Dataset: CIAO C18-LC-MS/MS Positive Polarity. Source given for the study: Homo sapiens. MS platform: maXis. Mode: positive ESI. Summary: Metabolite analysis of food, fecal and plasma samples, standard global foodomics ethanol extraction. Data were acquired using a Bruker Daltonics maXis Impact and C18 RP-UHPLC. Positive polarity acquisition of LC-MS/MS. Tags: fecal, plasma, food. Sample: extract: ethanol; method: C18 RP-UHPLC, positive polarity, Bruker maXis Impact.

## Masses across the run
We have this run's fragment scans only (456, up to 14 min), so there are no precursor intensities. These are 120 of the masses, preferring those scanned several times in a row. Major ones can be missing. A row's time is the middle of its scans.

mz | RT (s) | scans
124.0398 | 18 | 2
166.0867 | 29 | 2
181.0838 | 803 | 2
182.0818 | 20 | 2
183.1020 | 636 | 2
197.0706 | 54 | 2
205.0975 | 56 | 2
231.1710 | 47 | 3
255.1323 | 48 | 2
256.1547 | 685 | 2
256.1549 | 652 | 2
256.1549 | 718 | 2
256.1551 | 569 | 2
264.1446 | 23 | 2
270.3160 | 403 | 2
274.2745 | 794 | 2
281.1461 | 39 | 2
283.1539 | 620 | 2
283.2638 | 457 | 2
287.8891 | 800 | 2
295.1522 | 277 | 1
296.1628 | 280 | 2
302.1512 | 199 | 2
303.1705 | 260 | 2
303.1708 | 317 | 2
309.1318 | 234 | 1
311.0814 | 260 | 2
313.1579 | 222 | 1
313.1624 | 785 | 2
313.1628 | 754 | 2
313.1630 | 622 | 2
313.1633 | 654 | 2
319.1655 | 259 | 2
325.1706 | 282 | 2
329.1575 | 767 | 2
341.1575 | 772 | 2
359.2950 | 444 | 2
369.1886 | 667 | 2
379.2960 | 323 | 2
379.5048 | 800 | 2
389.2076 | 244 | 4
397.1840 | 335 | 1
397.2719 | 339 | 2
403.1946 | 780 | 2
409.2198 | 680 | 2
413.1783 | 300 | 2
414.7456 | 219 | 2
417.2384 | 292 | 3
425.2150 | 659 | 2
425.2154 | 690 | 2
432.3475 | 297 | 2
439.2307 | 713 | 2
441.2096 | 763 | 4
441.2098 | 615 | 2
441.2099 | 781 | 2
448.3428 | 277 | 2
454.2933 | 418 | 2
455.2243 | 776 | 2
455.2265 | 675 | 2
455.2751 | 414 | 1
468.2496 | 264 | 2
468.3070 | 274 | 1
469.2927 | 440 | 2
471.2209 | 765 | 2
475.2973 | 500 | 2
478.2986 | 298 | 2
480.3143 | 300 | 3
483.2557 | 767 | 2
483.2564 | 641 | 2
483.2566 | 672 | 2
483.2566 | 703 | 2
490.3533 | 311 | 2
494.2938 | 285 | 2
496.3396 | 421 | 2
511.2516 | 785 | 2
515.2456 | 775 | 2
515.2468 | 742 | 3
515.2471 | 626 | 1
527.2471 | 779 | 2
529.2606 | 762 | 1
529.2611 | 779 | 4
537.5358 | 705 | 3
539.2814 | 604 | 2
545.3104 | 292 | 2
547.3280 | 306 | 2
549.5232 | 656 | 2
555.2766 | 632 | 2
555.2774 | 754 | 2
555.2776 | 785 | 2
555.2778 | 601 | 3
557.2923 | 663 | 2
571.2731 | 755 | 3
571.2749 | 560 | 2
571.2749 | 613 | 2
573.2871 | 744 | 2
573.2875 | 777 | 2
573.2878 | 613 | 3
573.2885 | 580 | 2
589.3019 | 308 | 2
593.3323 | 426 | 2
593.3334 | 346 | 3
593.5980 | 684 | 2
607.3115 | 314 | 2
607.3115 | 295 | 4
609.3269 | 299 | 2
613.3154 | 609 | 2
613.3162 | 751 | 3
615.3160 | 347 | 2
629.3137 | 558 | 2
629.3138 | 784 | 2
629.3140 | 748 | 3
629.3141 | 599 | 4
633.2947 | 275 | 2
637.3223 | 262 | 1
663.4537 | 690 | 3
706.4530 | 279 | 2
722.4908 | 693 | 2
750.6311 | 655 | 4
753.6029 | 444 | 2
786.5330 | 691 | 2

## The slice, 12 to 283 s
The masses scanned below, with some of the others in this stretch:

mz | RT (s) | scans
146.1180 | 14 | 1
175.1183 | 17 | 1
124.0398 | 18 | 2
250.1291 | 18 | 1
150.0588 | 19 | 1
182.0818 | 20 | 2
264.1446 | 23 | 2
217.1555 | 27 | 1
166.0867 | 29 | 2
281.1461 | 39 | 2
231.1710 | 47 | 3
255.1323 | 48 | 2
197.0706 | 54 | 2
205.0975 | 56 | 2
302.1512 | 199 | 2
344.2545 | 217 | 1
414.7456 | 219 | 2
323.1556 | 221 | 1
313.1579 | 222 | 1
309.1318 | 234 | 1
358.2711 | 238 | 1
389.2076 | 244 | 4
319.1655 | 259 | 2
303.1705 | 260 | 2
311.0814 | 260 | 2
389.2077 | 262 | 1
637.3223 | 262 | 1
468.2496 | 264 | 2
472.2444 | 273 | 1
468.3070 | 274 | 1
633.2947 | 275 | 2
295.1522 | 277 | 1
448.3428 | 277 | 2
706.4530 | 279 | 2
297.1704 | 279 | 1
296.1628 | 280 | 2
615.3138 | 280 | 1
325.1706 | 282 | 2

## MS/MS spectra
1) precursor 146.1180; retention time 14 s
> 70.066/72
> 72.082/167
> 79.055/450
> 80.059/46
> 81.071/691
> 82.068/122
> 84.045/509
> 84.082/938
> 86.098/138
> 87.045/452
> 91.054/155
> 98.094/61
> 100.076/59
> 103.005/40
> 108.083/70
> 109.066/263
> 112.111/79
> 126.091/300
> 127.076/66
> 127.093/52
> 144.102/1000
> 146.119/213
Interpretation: Ion formula C7H16NO2+; adduct and structure open. (p = 0.95).
Peak assignments:
m/z 146.119 C7H16NO2+ precursor
m/z 100.076 C5H10NO+ (loss of C2H6O)
m/z 87.045 C4H7O2+ (loss of C3H9N)
m/z 86.098 C5H12N+ (loss of C2H4O2)
m/z 84.082 C5H10N+ (loss of C2H6O2)
m/z 84.045 C4H6NO+
m/z 81.071 C6H9+
m/z 79.055 C6H7+
m/z 72.082 C4H10N+ (loss of C3H6O2)
m/z 70.066 C4H8N+ (loss of C3H8O2)

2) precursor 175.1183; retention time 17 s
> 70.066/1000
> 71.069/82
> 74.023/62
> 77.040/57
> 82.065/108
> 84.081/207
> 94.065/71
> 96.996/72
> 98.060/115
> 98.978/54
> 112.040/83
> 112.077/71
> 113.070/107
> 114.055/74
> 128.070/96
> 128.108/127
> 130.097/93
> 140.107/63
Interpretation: Likely Arginine, NC(N)=NCCCC(N)C(=O)O (C6H14N4O2, [M+H]+). (p = 0.70). Class: Carboxylic acids and derivatives.
Peak assignments:
m/z 130.097 C5H12N3O+ (loss of CH3NO)
m/z 114.055 C5H8NO2+ (loss of CH7N3)
m/z 113.070 C5H9N2O+ (loss of CH6N2O)
m/z 98.060 C5H8NO+ (loss of CH7N3O)
m/z 84.081 C5H10N+ (loss of CH5N3O2)
m/z 82.065 C5H8N+ (loss of CH7N3O2)
m/z 74.023 C2H4NO2+
m/z 70.066 C4H8N+
Ranked candidates for C6H14N4O2 [M+H]+:
Arginine, NC(N)=NCCCC(N)C(=O)O: 0.70
other: 0.30

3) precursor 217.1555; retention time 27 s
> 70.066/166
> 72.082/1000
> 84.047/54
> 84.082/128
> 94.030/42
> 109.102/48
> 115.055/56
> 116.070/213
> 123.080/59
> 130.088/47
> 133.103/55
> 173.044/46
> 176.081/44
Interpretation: Likely formula C10H20N2O3 ([M+H]+, ion C10H21N2O3+). (p = 0.87). Class: Carboxylic acids and derivatives. This scan alone may not settle the call.
Peak assignments:
m/z 130.088 C6H12NO2+ (loss of C4H9NO)
m/z 116.070 C5H10NO2+
m/z 115.055 C9H7+
m/z 109.102 C8H13+
m/z 94.030 C5H4NO+
m/z 84.082 C5H10N+
m/z 72.082 C4H10N+
m/z 70.066 C4H8N+
Ranked candidates for C10H20N2O3 [M+H]+:
Valylvaline, CC(C)C(N)C(=O)NC(C(=O)O)C(C)C: 0.13
other: 0.87

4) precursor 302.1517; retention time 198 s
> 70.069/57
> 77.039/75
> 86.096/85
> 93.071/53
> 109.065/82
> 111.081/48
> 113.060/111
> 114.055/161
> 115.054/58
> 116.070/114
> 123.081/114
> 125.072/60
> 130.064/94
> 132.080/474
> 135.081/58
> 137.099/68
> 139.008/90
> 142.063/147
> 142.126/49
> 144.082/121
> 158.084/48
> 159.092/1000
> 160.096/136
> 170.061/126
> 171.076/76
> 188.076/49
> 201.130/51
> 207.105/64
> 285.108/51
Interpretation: [M+H]+ of C16H19N3O3; probably trp-pro, NC(Cc1c[nH]c2ccccc12)C(=O)N1CCCC1C(=O)O or a near isomer. (p = 0.81). Class: Carboxylic acids and derivatives.
Peak assignments:
m/z 171.076 C7H11N2O3+
m/z 170.061 C11H8NO+
m/z 159.092 C10H11N2+
m/z 144.082 C10H10N+
m/z 135.081 C9H11O+
m/z 132.080 C9H10N+
m/z 125.072 C6H9N2O+
m/z 116.070 C5H10NO2+
m/z 115.054 C9H7+
m/z 114.055 C5H8NO2+
m/z 113.060 C6H9O2+
m/z 111.081 C7H11O+
m/z 109.065 C7H9O+
m/z 93.071 C7H9+
m/z 86.096 C5H12N+
m/z 77.039 C6H5+

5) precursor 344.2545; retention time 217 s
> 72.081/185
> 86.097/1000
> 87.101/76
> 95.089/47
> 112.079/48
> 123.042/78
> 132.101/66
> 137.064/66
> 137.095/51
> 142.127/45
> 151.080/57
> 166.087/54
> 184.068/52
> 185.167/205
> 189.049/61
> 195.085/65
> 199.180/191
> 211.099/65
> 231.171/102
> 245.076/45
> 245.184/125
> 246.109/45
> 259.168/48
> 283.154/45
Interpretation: Tentatively Leu-Leu-Val, CC(C)CC(N)C(=O)NC(CC(C)C)C(=O)NC(C(=O)O)C(C)C or a related isomer (C17H33N3O4, [M+H]+). (p = 0.50).
Peak assignments:
m/z 259.168 C12H23N2O4+ (loss of C5H11N)
m/z 231.171 C11H23N2O3+
m/z 199.180 C11H23N2O+
m/z 185.167 C10H21N2O+
m/z 166.087 C9H12NO2+
m/z 132.101 C6H14NO2+
m/z 86.097 C5H12N+
m/z 72.081 C4H10N+

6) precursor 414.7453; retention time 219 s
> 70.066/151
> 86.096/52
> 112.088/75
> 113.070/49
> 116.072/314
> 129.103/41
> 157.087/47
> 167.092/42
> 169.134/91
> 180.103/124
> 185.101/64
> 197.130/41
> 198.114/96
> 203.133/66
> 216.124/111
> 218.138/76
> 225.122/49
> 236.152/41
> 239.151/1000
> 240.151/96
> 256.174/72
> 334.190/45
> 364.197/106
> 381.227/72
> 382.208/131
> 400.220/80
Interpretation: By mass alone: 116.072 C5H10NO2+, 86.096 C5H12N+, 70.066 C4H8N+. No formula scored well. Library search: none.

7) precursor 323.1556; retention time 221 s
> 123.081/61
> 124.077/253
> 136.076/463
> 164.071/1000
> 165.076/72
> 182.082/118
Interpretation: Ranked ion formulas (unconfirmed): C11H23N4O7+, score 0.25. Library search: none.

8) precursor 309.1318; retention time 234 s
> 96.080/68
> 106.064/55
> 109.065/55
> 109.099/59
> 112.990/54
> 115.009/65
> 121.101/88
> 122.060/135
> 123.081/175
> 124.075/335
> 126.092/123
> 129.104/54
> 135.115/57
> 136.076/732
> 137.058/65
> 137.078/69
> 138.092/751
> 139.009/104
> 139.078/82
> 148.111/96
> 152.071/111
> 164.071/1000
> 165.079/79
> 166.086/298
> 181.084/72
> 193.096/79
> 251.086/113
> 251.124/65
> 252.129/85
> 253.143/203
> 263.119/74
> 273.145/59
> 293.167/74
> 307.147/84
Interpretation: No formula scored well. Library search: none.

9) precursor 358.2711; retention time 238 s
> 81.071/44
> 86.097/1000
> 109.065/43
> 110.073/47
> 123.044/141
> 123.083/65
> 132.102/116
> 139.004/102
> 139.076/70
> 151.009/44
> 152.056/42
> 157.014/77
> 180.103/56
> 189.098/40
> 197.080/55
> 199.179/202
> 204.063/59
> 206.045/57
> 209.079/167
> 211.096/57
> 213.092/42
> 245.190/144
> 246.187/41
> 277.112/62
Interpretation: By mass alone: 86.097 C5H12N+. Ranked ion formulas (unconfirmed): C18H36N3O4+, score 0.14. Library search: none.

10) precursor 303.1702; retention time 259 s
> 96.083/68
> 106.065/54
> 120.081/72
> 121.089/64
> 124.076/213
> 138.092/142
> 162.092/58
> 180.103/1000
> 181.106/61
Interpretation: Ion formula probably C17H23N2O3+. (p = 0.53).
Peak assignments:
m/z 180.103 C10H14NO2+
m/z 162.092 C10H12NO+
m/z 138.092 C8H12NO+
m/z 124.076 C7H10NO+
m/z 120.081 C8H10N+
m/z 106.065 C7H8N+
m/z 96.083 C6H10N+

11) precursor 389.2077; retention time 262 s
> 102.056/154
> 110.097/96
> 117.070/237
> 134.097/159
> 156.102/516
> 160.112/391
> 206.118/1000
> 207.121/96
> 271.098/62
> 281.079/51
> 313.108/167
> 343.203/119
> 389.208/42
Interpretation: [M+H]+ of C21H28N2O5; probably CC(NC(CCc1ccccc1)C(=O)O)C(=O)N1C(C(=O)O)CC2CCCC21 or a near isomer. (p = 0.72). Class: Carboxylic acids and derivatives.
Peak assignments:
m/z 389.208 C21H29N2O5+ precursor
m/z 343.203 C20H27N2O3+ (loss of CH2O2)
m/z 271.098 C16H15O4+
m/z 206.118 C12H16NO2+
m/z 160.112 C11H14N+
m/z 156.102 C8H14NO2+
m/z 134.097 C9H12N+
m/z 117.070 C9H9+
m/z 110.097 C7H12N+
m/z 102.056 C4H8NO2+

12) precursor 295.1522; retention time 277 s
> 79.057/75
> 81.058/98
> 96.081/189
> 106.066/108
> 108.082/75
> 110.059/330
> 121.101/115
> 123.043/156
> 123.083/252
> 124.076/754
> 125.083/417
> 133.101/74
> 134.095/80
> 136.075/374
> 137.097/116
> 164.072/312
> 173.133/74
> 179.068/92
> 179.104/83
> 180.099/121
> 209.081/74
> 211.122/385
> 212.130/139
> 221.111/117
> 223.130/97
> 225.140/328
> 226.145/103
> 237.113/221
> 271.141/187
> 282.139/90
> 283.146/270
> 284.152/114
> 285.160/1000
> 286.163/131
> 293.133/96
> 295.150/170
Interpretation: By mass alone: 108.082 C7H10N+, 106.066 C7H8N+. No formula scored well. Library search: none.

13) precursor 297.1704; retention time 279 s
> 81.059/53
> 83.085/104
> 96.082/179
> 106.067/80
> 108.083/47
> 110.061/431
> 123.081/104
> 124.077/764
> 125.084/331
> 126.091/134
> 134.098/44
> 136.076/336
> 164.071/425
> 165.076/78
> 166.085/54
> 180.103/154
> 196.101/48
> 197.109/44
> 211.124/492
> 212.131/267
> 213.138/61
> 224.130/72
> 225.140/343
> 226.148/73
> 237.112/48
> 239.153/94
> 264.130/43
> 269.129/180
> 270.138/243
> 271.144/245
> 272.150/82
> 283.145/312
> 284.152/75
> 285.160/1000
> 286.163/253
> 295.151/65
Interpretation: By mass alone: 96.082 C6H10N+, 83.085 C6H11+. No formula scored well. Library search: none.

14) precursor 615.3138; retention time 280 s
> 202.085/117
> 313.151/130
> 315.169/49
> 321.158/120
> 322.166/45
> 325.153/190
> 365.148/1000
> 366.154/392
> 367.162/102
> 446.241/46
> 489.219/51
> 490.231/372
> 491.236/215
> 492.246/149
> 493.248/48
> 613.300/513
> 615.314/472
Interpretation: [M+Na]+ of C33H44N4O6; best candidate, uncertain: Urobilinogen, CCC1=C(C)C(Cc2[nH]c(Cc3[nH]c(CC4NC(=O)C(C)=C4CC)c(C)c3CCC(=O)O)c(CCC(=O)O)c2C)NC1=O. (p = 0.61). Class: Tetrapyrroles and derivatives.
Ranked candidates for C33H44N4O6 [M+Na]+:
Urobilinogen, CCC1=C(C)C(Cc2[nH]c(Cc3[nH]c(CC4NC(=O)C(C)=C4CC)c(C)c3CCC(=O)O)c(CCC(=O)O)c2C)NC1=O: 0.61
CCC1=C(C)C(Cc2[nH]c(Cc3[nH]c(CC4NC(=O)C(CC)=C4C)c(C)c3CCC(=O)O)c(CCC(=O)O)c2C)NC1=O: 0.05
other: 0.34

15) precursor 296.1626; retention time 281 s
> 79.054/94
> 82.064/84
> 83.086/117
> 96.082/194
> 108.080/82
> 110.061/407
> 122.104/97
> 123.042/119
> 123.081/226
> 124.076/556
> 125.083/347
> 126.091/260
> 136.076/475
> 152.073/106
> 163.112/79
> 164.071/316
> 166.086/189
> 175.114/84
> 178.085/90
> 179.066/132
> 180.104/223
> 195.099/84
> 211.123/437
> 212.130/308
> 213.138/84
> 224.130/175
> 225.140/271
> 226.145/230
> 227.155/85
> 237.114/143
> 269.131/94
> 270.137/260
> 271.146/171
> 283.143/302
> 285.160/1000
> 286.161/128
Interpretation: By mass alone: 96.082 C6H10N+, 83.086 C6H11+. No formula scored well. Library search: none.

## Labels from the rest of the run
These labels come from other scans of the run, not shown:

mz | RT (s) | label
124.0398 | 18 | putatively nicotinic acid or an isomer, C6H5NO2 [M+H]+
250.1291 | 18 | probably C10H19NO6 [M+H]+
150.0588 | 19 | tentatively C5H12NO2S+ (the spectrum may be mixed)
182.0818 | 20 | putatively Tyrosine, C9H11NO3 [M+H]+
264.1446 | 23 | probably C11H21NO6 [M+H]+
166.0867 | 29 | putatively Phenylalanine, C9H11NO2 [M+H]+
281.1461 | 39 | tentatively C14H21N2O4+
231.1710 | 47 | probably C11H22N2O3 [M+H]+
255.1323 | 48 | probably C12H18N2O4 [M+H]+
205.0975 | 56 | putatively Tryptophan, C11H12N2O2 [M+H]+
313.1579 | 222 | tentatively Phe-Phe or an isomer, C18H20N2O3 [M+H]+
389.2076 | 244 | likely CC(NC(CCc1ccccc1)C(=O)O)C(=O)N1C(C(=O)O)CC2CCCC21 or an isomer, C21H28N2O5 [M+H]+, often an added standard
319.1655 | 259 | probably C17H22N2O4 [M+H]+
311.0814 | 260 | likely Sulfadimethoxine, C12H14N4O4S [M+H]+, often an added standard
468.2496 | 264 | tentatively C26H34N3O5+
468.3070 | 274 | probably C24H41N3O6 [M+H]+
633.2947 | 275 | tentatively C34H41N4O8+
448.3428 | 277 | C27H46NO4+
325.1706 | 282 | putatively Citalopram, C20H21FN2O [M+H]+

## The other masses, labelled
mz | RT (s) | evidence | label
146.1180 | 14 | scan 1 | C7H16NO2+
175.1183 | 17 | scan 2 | likely Arginine, C6H14N4O2 [M+H]+
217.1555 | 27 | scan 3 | probably C10H20N2O3 [M+H]+
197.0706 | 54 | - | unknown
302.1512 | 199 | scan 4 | likely trp-pro or an isomer, C16H19N3O3 [M+H]+
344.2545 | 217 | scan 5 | tentatively Leu-Leu-Val or an isomer, C17H33N3O4 [M+H]+
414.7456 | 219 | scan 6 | unknown
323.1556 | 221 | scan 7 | unknown
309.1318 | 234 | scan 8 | unknown
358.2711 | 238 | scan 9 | unknown
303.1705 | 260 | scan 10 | tentatively C17H23N2O3+
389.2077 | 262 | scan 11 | likely CC(NC(CCc1ccccc1)C(=O)O)C(=O)N1C(C(=O)O)CC2CCCC21 or an isomer, C21H28N2O5 [M+H]+, often an added standard
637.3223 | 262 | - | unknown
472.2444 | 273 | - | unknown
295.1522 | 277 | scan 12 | unknown
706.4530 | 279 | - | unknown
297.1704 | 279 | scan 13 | unknown
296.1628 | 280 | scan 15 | unknown
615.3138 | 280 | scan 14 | tentatively Urobilinogen, C33H44N4O6 [M+Na]+